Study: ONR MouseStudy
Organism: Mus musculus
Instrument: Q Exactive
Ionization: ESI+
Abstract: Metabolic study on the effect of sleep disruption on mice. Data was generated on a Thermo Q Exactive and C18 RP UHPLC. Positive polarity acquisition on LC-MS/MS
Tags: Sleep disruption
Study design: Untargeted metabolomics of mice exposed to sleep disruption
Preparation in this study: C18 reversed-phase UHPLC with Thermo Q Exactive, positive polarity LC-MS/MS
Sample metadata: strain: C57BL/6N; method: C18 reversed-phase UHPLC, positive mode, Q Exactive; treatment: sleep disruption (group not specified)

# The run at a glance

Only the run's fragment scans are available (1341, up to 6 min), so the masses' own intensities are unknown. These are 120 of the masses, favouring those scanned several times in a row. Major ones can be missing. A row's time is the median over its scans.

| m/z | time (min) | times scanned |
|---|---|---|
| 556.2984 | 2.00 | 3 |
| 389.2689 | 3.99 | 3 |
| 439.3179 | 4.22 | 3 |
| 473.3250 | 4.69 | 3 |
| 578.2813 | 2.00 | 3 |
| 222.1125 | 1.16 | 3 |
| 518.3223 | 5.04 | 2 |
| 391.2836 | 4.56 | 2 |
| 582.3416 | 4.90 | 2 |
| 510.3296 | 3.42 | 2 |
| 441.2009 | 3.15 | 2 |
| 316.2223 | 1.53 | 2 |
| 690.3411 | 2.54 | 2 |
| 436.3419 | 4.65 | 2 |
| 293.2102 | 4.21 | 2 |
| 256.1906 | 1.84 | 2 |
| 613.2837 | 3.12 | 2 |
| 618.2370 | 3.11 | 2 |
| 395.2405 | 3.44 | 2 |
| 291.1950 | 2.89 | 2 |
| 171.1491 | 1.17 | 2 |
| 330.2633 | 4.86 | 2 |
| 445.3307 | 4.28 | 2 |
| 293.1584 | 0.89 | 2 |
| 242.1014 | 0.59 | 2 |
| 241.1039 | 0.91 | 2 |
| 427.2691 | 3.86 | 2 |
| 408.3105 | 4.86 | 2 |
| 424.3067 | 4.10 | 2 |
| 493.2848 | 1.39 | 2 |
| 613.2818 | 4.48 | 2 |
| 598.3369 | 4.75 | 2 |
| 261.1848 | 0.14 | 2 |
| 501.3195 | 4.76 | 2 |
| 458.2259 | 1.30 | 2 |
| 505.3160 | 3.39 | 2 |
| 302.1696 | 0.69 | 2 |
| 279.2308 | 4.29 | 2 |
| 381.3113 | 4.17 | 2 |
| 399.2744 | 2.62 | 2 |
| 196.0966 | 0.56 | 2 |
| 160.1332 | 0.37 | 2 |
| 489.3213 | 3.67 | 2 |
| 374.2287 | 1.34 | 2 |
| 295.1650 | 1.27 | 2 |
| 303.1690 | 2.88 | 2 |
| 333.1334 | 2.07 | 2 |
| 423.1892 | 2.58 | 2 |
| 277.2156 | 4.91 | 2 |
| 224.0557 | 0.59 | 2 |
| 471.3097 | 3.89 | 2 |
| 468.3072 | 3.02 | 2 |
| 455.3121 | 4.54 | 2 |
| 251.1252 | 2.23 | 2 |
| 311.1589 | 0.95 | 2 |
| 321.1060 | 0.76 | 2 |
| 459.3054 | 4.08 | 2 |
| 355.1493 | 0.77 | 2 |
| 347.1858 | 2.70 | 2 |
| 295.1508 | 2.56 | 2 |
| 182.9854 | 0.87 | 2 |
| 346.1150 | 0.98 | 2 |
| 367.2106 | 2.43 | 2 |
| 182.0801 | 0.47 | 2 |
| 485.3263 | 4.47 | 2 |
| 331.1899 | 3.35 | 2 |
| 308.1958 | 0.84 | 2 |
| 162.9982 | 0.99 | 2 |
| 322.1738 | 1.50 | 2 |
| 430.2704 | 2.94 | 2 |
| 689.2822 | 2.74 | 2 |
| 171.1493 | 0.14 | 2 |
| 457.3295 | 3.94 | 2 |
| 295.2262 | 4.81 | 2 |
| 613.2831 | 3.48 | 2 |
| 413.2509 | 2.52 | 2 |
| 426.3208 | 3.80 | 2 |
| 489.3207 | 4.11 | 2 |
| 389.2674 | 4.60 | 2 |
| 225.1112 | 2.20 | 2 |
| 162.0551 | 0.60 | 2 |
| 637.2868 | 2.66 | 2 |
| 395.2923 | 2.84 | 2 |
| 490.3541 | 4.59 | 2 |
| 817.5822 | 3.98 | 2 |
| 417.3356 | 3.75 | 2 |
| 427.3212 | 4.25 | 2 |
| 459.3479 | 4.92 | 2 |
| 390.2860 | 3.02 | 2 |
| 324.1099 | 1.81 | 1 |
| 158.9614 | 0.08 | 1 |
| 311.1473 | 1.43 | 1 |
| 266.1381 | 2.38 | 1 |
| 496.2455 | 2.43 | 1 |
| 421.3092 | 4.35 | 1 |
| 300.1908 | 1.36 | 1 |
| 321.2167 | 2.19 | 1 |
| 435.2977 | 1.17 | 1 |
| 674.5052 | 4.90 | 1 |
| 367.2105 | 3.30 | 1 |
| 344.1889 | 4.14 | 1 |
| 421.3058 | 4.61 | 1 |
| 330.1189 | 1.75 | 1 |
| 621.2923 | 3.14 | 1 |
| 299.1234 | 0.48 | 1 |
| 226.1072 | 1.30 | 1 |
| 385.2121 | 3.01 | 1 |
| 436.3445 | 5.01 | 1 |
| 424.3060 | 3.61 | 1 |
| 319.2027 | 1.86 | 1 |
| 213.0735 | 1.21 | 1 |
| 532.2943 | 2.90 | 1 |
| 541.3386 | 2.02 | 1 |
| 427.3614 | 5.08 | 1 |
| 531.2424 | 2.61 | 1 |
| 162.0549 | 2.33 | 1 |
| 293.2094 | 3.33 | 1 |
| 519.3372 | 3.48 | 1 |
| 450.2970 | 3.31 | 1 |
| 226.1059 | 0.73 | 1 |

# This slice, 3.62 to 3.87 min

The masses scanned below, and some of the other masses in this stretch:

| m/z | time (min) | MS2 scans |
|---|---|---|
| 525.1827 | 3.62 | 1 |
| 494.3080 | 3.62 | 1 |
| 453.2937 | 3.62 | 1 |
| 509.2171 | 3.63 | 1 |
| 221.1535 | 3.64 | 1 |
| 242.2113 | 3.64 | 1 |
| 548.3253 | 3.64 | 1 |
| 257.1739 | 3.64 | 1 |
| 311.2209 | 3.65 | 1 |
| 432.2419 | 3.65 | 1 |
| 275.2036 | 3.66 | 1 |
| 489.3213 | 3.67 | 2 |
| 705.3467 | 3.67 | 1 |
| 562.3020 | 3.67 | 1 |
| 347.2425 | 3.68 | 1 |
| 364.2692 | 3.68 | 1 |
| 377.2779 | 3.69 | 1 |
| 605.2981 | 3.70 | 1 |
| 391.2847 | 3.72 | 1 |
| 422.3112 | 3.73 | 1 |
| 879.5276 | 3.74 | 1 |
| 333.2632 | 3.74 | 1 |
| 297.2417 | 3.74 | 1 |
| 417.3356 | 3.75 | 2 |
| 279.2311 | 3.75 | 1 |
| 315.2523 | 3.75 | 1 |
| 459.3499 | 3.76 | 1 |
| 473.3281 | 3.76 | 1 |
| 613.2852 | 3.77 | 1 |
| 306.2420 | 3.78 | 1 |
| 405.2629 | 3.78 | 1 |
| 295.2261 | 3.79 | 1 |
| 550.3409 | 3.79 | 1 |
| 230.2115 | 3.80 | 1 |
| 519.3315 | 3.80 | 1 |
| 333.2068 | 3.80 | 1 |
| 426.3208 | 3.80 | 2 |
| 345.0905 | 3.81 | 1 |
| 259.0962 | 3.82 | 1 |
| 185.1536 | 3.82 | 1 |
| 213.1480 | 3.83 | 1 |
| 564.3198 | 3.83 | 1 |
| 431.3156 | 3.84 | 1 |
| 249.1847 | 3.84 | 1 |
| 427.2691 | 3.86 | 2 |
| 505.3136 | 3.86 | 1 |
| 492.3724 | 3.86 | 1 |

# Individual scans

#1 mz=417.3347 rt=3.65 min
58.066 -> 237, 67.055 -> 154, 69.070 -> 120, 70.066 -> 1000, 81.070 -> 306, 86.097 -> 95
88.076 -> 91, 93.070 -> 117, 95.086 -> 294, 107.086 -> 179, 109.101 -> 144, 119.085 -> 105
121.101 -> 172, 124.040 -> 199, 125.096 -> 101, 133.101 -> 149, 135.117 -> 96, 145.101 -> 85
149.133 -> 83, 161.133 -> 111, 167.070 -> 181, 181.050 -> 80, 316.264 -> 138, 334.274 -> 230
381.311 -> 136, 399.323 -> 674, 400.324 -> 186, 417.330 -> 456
Ranked ion formulas (unconfirmed): C22H45N2O5+ 0.65. If right, neutral C22H44N2O5, [M+H]+. If C22H45N2O5+: peaks explained: 399.323 C22H43N2O4+, 381.311 C22H41N2O3+, 334.274 C21H36NO2+, 316.264 C21H34NO+, 181.050 C9H9O4+, 167.070 C9H11O3+, 161.133 C12H17+, 149.133 C11H17+, 145.101 C11H13+, 135.117 C10H15+, 133.101 C10H13+, 125.096 C8H13O+, 124.040 C6H6NO2+, 119.085 C9H11+, 109.101 C8H13+, 107.086 C8H11+, 95.086 C7H11+, 93.070 C7H9+, 88.076 C4H10NO+, 86.097 C5H12N+, 81.070 C6H9+, 70.066 C4H8N+, 69.070 C5H9+, 67.055 C5H7+, 58.066 C3H8N+. Precursor loses H2O to 399.323.

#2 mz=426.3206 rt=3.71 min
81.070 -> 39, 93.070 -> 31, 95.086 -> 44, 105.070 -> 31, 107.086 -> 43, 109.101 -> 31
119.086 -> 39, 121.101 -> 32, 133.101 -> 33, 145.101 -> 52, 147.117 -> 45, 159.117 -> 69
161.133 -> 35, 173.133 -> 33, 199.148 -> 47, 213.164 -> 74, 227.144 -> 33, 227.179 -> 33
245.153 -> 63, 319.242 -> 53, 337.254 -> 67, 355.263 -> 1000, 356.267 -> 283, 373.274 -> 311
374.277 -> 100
Level 2: cholic acid | C24H40O5 | [M+NH4]+ | CC(CCC(=O)O)C1CCC2C3C(O)CC4CC(O)CCC4(C)C3CC(O)C12C.
Peak assignments:
  81.070 = C6H9+
  93.070 = C7H9+
  95.086 = C7H11+
  105.070 = C8H9+
  107.086 = C8H11+
  119.086 = C9H11+
  133.101 = C10H13+
  145.101 = C11H13+
  147.117 = C11H15+
  159.117 = C12H15+
  161.133 = C12H17+
  173.133 = C13H17+
  199.148 = C15H19+
  213.164 = C16H21+
  227.144 = C16H19O+
  227.179 = C17H23+
  337.254 = C24H33O+
  355.263 = C24H35O2+
  373.274 = C24H37O3+

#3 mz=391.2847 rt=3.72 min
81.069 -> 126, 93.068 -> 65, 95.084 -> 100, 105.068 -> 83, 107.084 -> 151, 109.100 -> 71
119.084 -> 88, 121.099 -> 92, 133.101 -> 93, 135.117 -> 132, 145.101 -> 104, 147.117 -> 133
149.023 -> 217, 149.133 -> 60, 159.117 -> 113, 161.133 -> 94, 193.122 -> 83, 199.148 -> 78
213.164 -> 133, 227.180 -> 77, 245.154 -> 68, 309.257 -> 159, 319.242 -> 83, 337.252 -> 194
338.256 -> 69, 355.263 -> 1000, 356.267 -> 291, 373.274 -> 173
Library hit: cholic acid; C24H40O5; [M+H-H2O]+; CC(CCC(=O)O)C1CCC2C3C(O)CC4CC(O)CCC4(C)C3CC(O)C12C. Alternative with the same formula: 6a,12a-Dihydroxylithocholic acid (CC(CCC(=O)O)C1CCC2C3CC(O)C4CC(O)CCC4(C)C3CC(O)C12C).
Peak assignments:
  133.101 = C10H13+
  135.117 = C10H15+
  145.101 = C11H13+
  147.117 = C11H15+
  149.023 = C8H5O3+
  149.133 = C11H17+
  159.117 = C12H15+
  161.133 = C12H17+
  193.122 = C12H17O2+
  199.148 = C15H19+
  213.164 = C16H21+
  227.180 = C17H23+
  245.154 = C16H21O2+
  309.257 = C23H33+
  319.242 = C24H31+
  337.252 = C24H33O+
  355.263 = C24H35O2+
  373.274 = C24H37O3+

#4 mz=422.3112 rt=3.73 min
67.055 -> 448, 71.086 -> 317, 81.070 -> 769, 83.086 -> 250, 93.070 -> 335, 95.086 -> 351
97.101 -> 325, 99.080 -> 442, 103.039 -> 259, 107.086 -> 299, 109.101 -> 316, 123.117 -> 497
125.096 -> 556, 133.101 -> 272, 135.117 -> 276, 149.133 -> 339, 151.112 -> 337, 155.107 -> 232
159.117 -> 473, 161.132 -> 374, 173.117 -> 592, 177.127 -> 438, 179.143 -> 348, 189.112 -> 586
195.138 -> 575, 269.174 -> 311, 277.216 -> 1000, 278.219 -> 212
Likely the lipid MG 18:1;O3 (C21H40O7, [M+NH4]+). Confidence 0.84.
Peak assignments:
  67.055 = C5H7+
  71.086 = C5H11+
  81.070 = C6H9+
  83.086 = C6H11+
  93.070 = C7H9+
  95.086 = C7H11+
  97.101 = C7H13+
  99.080 = C6H11O+
  103.039 = C4H7O3+
  107.086 = C8H11+
  109.101 = C8H13+
  123.117 = C9H15+
  125.096 = C8H13O+
  133.101 = C10H13+
  135.117 = C10H15+
  149.133 = C11H17+
  151.112 = C10H15O+
  155.107 = C9H15O2+
  159.117 = C12H15+
  161.132 = C12H17+
  173.117 = C9H17O3+
  177.127 = C12H17O+
  179.143 = C12H19O+
  189.112 = C9H17O4+
  195.138 = C12H19O2+
  277.216 = C18H29O2+

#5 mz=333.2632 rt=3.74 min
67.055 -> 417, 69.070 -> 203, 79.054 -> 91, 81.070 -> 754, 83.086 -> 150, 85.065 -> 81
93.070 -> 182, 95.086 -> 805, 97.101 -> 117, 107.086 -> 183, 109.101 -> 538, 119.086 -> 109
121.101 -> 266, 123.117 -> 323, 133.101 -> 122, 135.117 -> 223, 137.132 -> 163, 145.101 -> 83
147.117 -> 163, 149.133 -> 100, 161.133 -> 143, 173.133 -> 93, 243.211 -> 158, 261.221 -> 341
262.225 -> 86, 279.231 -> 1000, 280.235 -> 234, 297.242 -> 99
Likely formula C18H36O5 ([M+H]+, ion C18H37O5+). Confidence 0.97.
Peak assignments:
  67.055 = C5H7+
  69.070 = C5H9+
  79.054 = C6H7+
  81.070 = C6H9+
  83.086 = C6H11+
  85.065 = C5H9O+
  93.070 = C7H9+
  95.086 = C7H11+
  97.101 = C7H13+
  107.086 = C8H11+
  109.101 = C8H13+
  119.086 = C9H11+
  123.117 = C9H15+
  133.101 = C10H13+
  135.117 = C10H15+
  137.132 = C10H17+
  145.101 = C11H13+
  147.117 = C11H15+
  149.133 = C11H17+
  161.133 = C12H17+
  173.133 = C13H17+
  243.211 = C18H27+
  261.221 = C18H29O+
  279.231 = C18H31O2+
  297.242 = C18H33O3+
Possible structures for C18H36O5 [M+H]+ (probability):
  CCCCCC(O)C(O)CC(O)CCCCCCCCC(=O)O (in silico), p=0.05
  9,10,13-trihydroxystearic acid, CCCCCC(O)CCC(O)C(O)CCCCCCCC(=O)O, p=0.04
  9,12,13-trihydroxyoctadecanoic acid, CCCCCC(O)C(O)CCC(O)CCCCCCCC(=O)O (in silico), p=0.03
  not listed, p=0.88

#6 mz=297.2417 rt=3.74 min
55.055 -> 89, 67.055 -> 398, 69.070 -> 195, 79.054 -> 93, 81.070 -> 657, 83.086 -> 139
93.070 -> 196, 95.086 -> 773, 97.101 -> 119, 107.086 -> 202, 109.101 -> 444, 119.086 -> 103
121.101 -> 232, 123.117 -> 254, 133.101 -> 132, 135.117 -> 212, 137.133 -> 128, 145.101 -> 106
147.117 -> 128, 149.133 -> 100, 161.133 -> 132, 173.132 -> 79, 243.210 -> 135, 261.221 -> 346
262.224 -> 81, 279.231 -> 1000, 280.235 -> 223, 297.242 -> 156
Elutes with scan 5, and together they fit one molecule, C18H36O5, as [M+H]+ there and [M+H-2H2O]+ here. So this ion is probably C18H33O3+.
Peak assignments:
  55.055 = C4H7+
  67.055 = C5H7+
  69.070 = C5H9+
  79.054 = C6H7+
  81.070 = C6H9+
  83.086 = C6H11+
  93.070 = C7H9+
  95.086 = C7H11+
  97.101 = C7H13+
  107.086 = C8H11+
  109.101 = C8H13+
  119.086 = C9H11+
  123.117 = C9H15+
  133.101 = C10H13+
  135.117 = C10H15+
  137.133 = C10H17+
  145.101 = C11H13+
  147.117 = C11H15+
  149.133 = C11H17+
  161.133 = C12H17+
  243.210 = C18H27+
  261.221 = C18H29O+
  279.231 = C18H31O2+
  297.242 = C18H33O3+ precursor

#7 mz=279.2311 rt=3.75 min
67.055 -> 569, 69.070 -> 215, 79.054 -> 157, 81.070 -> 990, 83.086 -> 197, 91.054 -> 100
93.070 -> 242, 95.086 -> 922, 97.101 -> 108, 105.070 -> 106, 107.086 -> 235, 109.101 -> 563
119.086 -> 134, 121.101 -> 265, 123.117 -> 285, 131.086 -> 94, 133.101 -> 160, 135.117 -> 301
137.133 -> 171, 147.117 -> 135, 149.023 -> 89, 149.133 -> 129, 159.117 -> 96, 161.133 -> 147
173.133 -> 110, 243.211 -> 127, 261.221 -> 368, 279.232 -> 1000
Ion formula C18H31O2+; adduct and structure open. Confidence 1.00. Class: Fatty Acyls.
Peak assignments:
  67.055 = C5H7+
  69.070 = C5H9+
  79.054 = C6H7+
  81.070 = C6H9+
  83.086 = C6H11+
  91.054 = C7H7+
  93.070 = C7H9+
  95.086 = C7H11+
  97.101 = C7H13+
  105.070 = C8H9+
  107.086 = C8H11+
  109.101 = C8H13+
  119.086 = C9H11+
  123.117 = C9H15+
  131.086 = C10H11+
  133.101 = C10H13+
  135.117 = C10H15+
  137.133 = C10H17+
  147.117 = C11H15+
  149.133 = C11H17+
  161.133 = C12H17+
  243.211 = C18H27+
  261.221 = C18H29O+
  279.232 = C18H31O2+ precursor

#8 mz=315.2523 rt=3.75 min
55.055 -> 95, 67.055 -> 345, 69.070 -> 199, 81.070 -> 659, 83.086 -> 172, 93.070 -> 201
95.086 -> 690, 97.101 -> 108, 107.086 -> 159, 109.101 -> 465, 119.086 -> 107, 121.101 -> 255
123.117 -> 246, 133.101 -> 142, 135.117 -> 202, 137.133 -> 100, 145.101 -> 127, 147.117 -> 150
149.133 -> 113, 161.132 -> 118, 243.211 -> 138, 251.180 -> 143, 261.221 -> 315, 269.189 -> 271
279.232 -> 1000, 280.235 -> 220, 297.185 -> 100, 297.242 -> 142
Appears at about the same time as scan 5, and the two masses fit one molecule, C18H36O5, as [M+H]+ there and [M+H-H2O]+ here. Going by this scan only: Tentatively the lipid FA 18:1;O2 (C18H34O4, [M+H]+). Confidence 0.53.
Peak assignments:
  55.055 = C4H7+
  67.055 = C5H7+
  69.070 = C5H9+
  81.070 = C6H9+
  83.086 = C6H11+
  93.070 = C7H9+
  95.086 = C7H11+
  97.101 = C7H13+
  107.086 = C8H11+
  109.101 = C8H13+
  119.086 = C9H11+
  123.117 = C9H15+
  133.101 = C10H13+
  135.117 = C10H15+
  137.133 = C10H17+
  145.101 = C11H13+
  147.117 = C11H15+
  149.133 = C11H17+
  161.132 = C12H17+
  243.211 = C18H27+
  261.221 = C18H29O+
  279.232 = C18H31O2+
  297.242 = C18H33O3+

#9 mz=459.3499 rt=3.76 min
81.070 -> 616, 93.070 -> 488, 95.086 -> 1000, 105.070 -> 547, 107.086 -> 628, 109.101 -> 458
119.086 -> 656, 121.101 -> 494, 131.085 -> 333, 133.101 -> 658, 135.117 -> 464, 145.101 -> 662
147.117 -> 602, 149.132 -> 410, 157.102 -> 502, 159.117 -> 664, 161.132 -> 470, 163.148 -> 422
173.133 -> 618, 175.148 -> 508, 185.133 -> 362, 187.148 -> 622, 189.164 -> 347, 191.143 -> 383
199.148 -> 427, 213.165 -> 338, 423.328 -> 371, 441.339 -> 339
Likely formula C29H46O4 ([M+H]+, ion C29H47O4+). Confidence 0.81.
Peak assignments:
  81.070 = C6H9+
  93.070 = C7H9+
  95.086 = C7H11+
  105.070 = C8H9+
  107.086 = C8H11+
  109.101 = C8H13+
  119.086 = C9H11+
  131.085 = C10H11+
  133.101 = C10H13+
  135.117 = C10H15+
  145.101 = C11H13+
  147.117 = C11H15+
  149.132 = C11H17+
  157.102 = C12H13+
  159.117 = C12H15+
  161.132 = C12H17+
  163.148 = C12H19+
  173.133 = C13H17+
  175.148 = C13H19+
  185.133 = C14H17+
  187.148 = C14H19+
  189.164 = C14H21+
  191.143 = C13H19O+
  199.148 = C15H19+
  213.165 = C16H21+
  423.328 = C29H43O2+
  441.339 = C29H45O3+

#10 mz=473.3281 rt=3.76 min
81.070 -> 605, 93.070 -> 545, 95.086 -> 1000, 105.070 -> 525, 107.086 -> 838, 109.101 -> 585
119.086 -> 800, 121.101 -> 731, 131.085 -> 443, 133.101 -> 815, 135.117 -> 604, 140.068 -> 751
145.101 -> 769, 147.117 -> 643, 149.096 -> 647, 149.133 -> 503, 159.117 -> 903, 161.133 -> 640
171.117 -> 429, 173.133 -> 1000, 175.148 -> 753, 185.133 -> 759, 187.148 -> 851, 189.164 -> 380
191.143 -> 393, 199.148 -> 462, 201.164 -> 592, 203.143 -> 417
Level 3: related to the [M+H]+ ion of Platanic acid, CC(=O)C1CCC2(C(=O)O)CCC3(C)C(CCC4C5(C)CCC(O)C(C)(C)C5CCC43C)C12, with +O -H2 (+13.9793 Da). That gives C29H44O5 ([M+H]+). Suggests CH2 oxidized to a carbonyl. Treat the relationship as a lead only.
Peak assignments:
  81.070 = C6H9+
  93.070 = C7H9+
  95.086 = C7H11+
  105.070 = C8H9+
  107.086 = C8H11+
  109.101 = C8H13+
  119.086 = C9H11+
  131.085 = C10H11+
  133.101 = C10H13+
  135.117 = C10H15+
  145.101 = C11H13+
  147.117 = C11H15+
  149.096 = C10H13O+
  149.133 = C11H17+
  159.117 = C12H15+
  161.133 = C12H17+
  171.117 = C13H15+
  173.133 = C13H17+
  175.148 = C13H19+
  185.133 = C14H17+
  187.148 = C14H19+
  189.164 = C14H21+
  191.143 = C13H19O+
  201.164 = C15H21+
  203.143 = C14H19O+

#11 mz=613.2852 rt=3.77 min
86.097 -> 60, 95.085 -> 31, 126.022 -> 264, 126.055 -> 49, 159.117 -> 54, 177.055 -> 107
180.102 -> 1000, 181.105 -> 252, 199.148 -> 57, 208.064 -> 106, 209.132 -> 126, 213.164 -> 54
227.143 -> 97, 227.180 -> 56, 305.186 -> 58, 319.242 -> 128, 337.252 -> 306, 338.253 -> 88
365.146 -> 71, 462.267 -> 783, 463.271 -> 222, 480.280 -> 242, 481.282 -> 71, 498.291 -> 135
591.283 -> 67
[M+NH4]+ of C26H45NO10S2; a weak lead is 3-Sulfocholyltaurine, CC(CCC(=O)NCCS(=O)(=O)O)C1CCC2C3C(O)CC4CC(OS(=O)(=O)O)CCC4(C)C3CC(O)C12C or something close to it. Confidence 0.51. Class: Steroids and steroid derivatives.
Peak assignments:
  86.097 = C5H12N+
  126.022 = C2H8NO3S+
  126.055 = C6H8NO2+
  159.117 = C12H15+
  177.055 = C10H9O3+
  180.102 = C10H14NO2+
  199.148 = C15H19+
  208.064 = C7H14NO4S+
  213.164 = C16H21+
  227.143 = C16H19O+
  227.180 = C17H23+
  305.186 = C17H25N2O3+
  462.267 = C22H40NO9+
  498.291 = C23H48NO6S2+
Possible structures for C26H45NO10S2 [M+NH4]+ (probability):
  3-Sulfocholyltaurine, CC(CCC(=O)NCCS(=O)(=O)O)C1CCC2C3C(O)CC4CC(OS(=O)(=O)O)CCC4(C)C3CC(O)C12C, p=0.13
  CC(CCC(=O)NCCS(=O)(=O)O)C1CCC2C3C(OS(=O)(=O)O)CC4CC(O)CCC4(C)C3CC(O)C12C, p=0.06
  CC(CCC(=O)NCCS(=O)(=O)O)C1CCC2C3C(OS(=O)(=O)O)C(O)C4CC(O)CCC4(C)C3CCC12C, p=0.04
  not listed, p=0.77

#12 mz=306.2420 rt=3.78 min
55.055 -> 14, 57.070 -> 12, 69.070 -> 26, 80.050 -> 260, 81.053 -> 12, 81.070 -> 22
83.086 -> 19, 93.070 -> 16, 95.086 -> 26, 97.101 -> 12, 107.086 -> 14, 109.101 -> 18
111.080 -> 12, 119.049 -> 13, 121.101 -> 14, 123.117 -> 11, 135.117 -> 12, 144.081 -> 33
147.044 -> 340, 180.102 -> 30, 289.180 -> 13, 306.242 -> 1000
Ion formula C19H32NO2+; adduct and structure open. Confidence 0.98.
Peak assignments:
  55.055 = C4H7+
  69.070 = C5H9+
  80.050 = C5H6N+
  81.070 = C6H9+
  83.086 = C6H11+
  93.070 = C7H9+
  95.086 = C7H11+
  107.086 = C8H11+
  109.101 = C8H13+
  144.081 = C10H10N+
  147.044 = C9H7O2+
  180.102 = C10H14NO2+
  306.242 = C19H32NO2+ precursor

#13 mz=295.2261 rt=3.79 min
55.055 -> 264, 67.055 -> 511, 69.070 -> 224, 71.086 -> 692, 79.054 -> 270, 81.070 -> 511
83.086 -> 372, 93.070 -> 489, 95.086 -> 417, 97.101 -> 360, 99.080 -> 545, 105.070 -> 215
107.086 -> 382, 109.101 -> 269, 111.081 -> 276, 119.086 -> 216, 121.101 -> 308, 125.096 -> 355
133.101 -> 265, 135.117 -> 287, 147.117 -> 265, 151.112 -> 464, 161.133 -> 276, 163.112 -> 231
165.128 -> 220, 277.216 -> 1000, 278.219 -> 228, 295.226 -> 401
Ion formula C18H31O3+; adduct and structure open. Confidence 1.00.
Peak assignments:
  55.055 = C4H7+
  67.055 = C5H7+
  69.070 = C5H9+
  71.086 = C5H11+
  79.054 = C6H7+
  81.070 = C6H9+
  83.086 = C6H11+
  93.070 = C7H9+
  95.086 = C7H11+
  97.101 = C7H13+
  99.080 = C6H11O+
  105.070 = C8H9+
  107.086 = C8H11+
  109.101 = C8H13+
  111.081 = C7H11O+
  119.086 = C9H11+
  125.096 = C8H13O+
  133.101 = C10H13+
  135.117 = C10H15+
  147.117 = C11H15+
  151.112 = C10H15O+
  161.133 = C12H17+
  163.112 = C11H15O+
  165.128 = C11H17O+
  277.216 = C18H29O2+
  295.226 = C18H31O3+ precursor

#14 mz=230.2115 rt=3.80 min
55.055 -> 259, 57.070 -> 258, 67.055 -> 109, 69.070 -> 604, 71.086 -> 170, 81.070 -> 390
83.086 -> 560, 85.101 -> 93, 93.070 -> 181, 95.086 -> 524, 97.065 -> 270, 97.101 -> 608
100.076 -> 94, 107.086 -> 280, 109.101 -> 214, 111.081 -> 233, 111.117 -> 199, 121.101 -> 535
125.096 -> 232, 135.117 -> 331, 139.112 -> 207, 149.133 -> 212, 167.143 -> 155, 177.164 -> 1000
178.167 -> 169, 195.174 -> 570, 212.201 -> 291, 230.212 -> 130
Ion formula C13H28NO2+; adduct and structure open. Confidence 0.99.
Peak assignments:
  55.055 = C4H7+
  57.070 = C4H9+
  67.055 = C5H7+
  69.070 = C5H9+
  71.086 = C5H11+
  81.070 = C6H9+
  83.086 = C6H11+
  85.101 = C6H13+
  93.070 = C7H9+
  95.086 = C7H11+
  97.065 = C6H9O+
  97.101 = C7H13+
  100.076 = C5H10NO+
  107.086 = C8H11+
  109.101 = C8H13+
  111.081 = C7H11O+
  111.117 = C8H15+
  125.096 = C8H13O+
  135.117 = C10H15+
  149.133 = C11H17+
  167.143 = C11H19O+
  177.164 = C13H21+
  195.174 = C13H23O+
  212.201 = C13H26NO+
  230.212 = C13H28NO2+ precursor

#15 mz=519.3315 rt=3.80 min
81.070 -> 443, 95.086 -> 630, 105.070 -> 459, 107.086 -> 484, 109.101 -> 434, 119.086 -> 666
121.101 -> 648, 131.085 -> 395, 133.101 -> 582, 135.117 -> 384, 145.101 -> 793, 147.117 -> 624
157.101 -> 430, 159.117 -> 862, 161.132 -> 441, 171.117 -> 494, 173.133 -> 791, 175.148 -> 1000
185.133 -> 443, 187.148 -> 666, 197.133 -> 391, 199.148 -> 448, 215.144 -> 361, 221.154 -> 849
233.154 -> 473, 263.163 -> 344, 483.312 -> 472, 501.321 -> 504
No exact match. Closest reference: 9-acetyl-17-hydroxy-10,14-dimethyl-20-oxahexacyclo[11.9.0.0<2,10>.0<4,9>.0<14, 19>.0<19,21>]docosane, CC(=O)C12CCCCC1CC1C3CC4OC45CC(O)CCC5(C)C3CCC12C ([M+H]+ 387.2894), shifted by +132.0423 (+C5H8O4). Ion C30H47O7+, neutral C30H46O7. The link is tentative.
Peak assignments:
  81.070 = C6H9+
  95.086 = C7H11+
  105.070 = C8H9+
  107.086 = C8H11+
  109.101 = C8H13+
  119.086 = C9H11+
  131.085 = C10H11+
  133.101 = C10H13+
  135.117 = C10H15+
  145.101 = C11H13+
  147.117 = C11H15+
  157.101 = C12H13+
  159.117 = C12H15+
  161.132 = C12H17+
  171.117 = C13H15+
  173.133 = C13H17+
  175.148 = C13H19+
  185.133 = C14H17+
  187.148 = C14H19+
  197.133 = C15H17+
  199.148 = C15H19+
  483.312 = C30H43O5+
  501.321 = C30H45O6+

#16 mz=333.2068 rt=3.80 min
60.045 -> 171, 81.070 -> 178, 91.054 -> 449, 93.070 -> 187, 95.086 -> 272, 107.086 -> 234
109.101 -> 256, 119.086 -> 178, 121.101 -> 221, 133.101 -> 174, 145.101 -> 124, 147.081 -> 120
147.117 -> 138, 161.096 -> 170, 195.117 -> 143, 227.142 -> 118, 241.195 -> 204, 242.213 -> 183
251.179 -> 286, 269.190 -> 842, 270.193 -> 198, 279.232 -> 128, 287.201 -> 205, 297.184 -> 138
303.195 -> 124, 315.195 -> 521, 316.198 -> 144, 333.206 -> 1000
Tentative composition C20H29O4+. Confidence 0.80.
Peak assignments:
  81.070 = C6H9+
  91.054 = C7H7+
  93.070 = C7H9+
  95.086 = C7H11+
  107.086 = C8H11+
  109.101 = C8H13+
  119.086 = C9H11+
  133.101 = C10H13+
  145.101 = C11H13+
  147.081 = C10H11O+
  147.117 = C11H15+
  161.096 = C11H13O+
  227.142 = C16H19O+
  241.195 = C18H25+
  251.179 = C19H23+
  269.190 = C19H25O+
  287.201 = C19H27O2+
  297.184 = C20H25O2+
  303.195 = C19H27O3+
  315.195 = C20H27O3+
  333.206 = C20H29O4+ precursor

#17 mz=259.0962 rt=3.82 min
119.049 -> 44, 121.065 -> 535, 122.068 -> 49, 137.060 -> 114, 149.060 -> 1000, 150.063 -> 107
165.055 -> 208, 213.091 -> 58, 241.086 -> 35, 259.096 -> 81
O-Desmethylangolensin, CC(C(=O)c1ccc(O)cc1O)c1ccc(O)cc1; C15H14O4, [M+H]+. No standard was run. Confidence 0.97.
Peak assignments:
  119.049 = C8H7O+
  121.065 = C8H9O+
  137.060 = C8H9O2+
  149.060 = C9H9O2+
  165.055 = C9H9O3+
  213.091 = C14H13O2+
  259.096 = C15H15O4+ precursor
Possible structures for C15H14O4 [M+H]+ (probability):
  O-Desmethylangolensin, CC(C(=O)c1ccc(O)cc1O)c1ccc(O)cc1, p=0.97
  not listed, p=0.03

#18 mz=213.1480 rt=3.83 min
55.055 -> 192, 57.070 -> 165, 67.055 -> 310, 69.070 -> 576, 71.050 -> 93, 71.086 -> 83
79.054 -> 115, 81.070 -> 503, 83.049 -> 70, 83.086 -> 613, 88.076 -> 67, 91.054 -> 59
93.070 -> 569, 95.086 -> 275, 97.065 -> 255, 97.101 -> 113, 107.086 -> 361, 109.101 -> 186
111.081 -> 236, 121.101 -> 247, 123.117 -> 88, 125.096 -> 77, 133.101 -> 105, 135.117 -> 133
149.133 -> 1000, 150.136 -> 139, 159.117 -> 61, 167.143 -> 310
Ion formula C12H21O3+; adduct and structure open. Confidence 1.00.
Peak assignments:
  55.055 = C4H7+
  57.070 = C4H9+
  67.055 = C5H7+
  69.070 = C5H9+
  71.050 = C4H7O+
  71.086 = C5H11+
  79.054 = C6H7+
  81.070 = C6H9+
  83.049 = C5H7O+
  83.086 = C6H11+
  91.054 = C7H7+
  93.070 = C7H9+
  95.086 = C7H11+
  97.065 = C6H9O+
  97.101 = C7H13+
  107.086 = C8H11+
  109.101 = C8H13+
  111.081 = C7H11O+
  123.117 = C9H15+
  125.096 = C8H13O+
  133.101 = C10H13+
  135.117 = C10H15+
  149.133 = C11H17+
  159.117 = C12H15+
  167.143 = C11H19O+

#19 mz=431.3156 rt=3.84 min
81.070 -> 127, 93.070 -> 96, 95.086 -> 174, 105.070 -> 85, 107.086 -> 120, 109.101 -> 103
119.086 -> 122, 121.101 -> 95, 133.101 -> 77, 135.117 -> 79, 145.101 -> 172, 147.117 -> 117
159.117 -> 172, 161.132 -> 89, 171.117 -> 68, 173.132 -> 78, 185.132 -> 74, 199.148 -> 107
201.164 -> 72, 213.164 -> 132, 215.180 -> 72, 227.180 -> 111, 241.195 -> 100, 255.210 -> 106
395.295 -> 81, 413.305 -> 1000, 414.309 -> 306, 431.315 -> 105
Ion formula C27H43O4+; adduct and structure open. Confidence 1.00.
Peak assignments:
  81.070 = C6H9+
  93.070 = C7H9+
  95.086 = C7H11+
  105.070 = C8H9+
  107.086 = C8H11+
  109.101 = C8H13+
  119.086 = C9H11+
  133.101 = C10H13+
  135.117 = C10H15+
  145.101 = C11H13+
  147.117 = C11H15+
  159.117 = C12H15+
  161.132 = C12H17+
  171.117 = C13H15+
  173.132 = C13H17+
  185.132 = C14H17+
  199.148 = C15H19+
  201.164 = C15H21+
  213.164 = C16H21+
  215.180 = C16H23+
  227.180 = C17H23+
  241.195 = C18H25+
  255.210 = C19H27+
  395.295 = C27H39O2+
  413.305 = C27H41O3+
  431.315 = C27H43O4+ precursor

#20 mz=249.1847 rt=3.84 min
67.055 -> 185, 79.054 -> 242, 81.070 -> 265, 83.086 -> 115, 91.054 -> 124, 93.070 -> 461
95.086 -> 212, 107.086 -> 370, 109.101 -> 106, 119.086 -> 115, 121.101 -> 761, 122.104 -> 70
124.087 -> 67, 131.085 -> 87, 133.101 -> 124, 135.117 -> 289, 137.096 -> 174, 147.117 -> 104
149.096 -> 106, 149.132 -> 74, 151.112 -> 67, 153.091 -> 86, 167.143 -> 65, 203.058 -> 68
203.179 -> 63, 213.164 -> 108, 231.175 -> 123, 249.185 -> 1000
Ion formula C16H25O2+; adduct and structure open. Confidence 1.00.
Peak assignments:
  67.055 = C5H7+
  79.054 = C6H7+
  81.070 = C6H9+
  83.086 = C6H11+
  91.054 = C7H7+
  93.070 = C7H9+
  95.086 = C7H11+
  107.086 = C8H11+
  109.101 = C8H13+
  119.086 = C9H11+
  131.085 = C10H11+
  133.101 = C10H13+
  135.117 = C10H15+
  137.096 = C9H13O+
  147.117 = C11H15+
  149.096 = C10H13O+
  149.132 = C11H17+
  151.112 = C10H15O+
  153.091 = C9H13O2+
  167.143 = C11H19O+
  203.179 = C15H23+
  213.164 = C16H21+
  231.175 = C16H23O+
  249.185 = C16H25O2+ precursor

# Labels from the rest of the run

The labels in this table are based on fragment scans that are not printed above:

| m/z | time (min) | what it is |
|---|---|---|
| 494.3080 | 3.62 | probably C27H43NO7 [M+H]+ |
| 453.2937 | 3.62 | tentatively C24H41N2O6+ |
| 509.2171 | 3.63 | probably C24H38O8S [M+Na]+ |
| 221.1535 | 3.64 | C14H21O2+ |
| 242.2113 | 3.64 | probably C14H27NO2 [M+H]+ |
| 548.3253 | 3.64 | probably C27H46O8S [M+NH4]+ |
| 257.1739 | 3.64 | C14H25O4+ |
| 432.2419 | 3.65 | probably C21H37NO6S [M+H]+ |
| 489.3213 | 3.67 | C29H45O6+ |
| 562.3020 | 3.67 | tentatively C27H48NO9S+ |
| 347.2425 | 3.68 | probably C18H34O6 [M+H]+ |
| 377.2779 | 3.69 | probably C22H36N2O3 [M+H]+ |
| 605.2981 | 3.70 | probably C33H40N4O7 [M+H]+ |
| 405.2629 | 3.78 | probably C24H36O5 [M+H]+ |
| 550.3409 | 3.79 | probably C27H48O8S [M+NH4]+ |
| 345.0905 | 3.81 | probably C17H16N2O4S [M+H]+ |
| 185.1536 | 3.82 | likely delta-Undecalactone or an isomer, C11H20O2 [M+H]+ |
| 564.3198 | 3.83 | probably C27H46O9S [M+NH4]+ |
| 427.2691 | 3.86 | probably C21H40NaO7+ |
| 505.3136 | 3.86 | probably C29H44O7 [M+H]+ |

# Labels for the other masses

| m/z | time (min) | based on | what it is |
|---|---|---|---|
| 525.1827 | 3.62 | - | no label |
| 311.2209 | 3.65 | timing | probably [M+H-2H2O]+ of the molecule that gives 347.2425 (C18H34O6) |
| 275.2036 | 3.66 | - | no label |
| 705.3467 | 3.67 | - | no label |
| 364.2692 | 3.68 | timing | probably [M+NH4]+ of the molecule that gives 347.2425 (C18H34O6) |
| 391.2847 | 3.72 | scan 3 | putatively cholic acid or an isomer, C24H40O5 [M+H-H2O]+ |
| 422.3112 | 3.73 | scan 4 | likely MG 18:1;O3, C21H40O7 [M+NH4]+ |
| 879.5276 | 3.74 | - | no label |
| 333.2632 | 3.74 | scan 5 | probably C18H36O5 [M+H]+ |
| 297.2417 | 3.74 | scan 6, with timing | probably [M+H-H2O]+ of the molecule that gives 315.2523 (tentatively FA 18:1;O2) |
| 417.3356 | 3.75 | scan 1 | no label |
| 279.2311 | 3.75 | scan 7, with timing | probably [M+H-2H2O]+ of the molecule that gives 315.2523 (tentatively FA 18:1;O2) |
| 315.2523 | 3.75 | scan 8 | tentatively FA 18:1;O2, C18H34O4 [M+H]+ |
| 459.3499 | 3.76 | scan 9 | probably C29H46O4 [M+H]+ |
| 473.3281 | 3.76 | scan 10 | probably C29H44O5 [M+H]+ |
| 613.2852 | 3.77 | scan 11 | tentatively 3-Sulfocholyltaurine or an isomer, C26H45NO10S2 [M+NH4]+ |
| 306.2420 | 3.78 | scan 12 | C19H32NO2+ |
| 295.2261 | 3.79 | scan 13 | C18H31O3+ |
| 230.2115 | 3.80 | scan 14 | C13H28NO2+ |
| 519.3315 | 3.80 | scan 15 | probably C30H46O7 [M+H]+ |
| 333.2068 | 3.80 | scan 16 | tentatively C20H29O4+ |
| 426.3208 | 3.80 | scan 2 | putatively cholic acid, C24H40O5 [M+NH4]+ |
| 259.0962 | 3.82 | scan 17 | O-Desmethylangolensin, C15H14O4 [M+H]+ |
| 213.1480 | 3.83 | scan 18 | C12H21O3+ |
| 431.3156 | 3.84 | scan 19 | C27H43O4+ |
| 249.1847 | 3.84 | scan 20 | C16H25O2+ |
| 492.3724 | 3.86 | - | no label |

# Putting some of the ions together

- At 3.68 min, 3 masses probably come from one molecule, C18H34O6: 347.2425 [M+H]+, 364.2692 [M+NH4]+ and 311.2209 [M+H-2H2O]+.
- At 3.75 min, 3 masses probably come from one molecule, tentatively FA 18:1;O2 (C18H34O4): 315.2523 [M+H]+, 297.2417 [M+H-H2O]+ and 279.2311 [M+H-2H2O]+.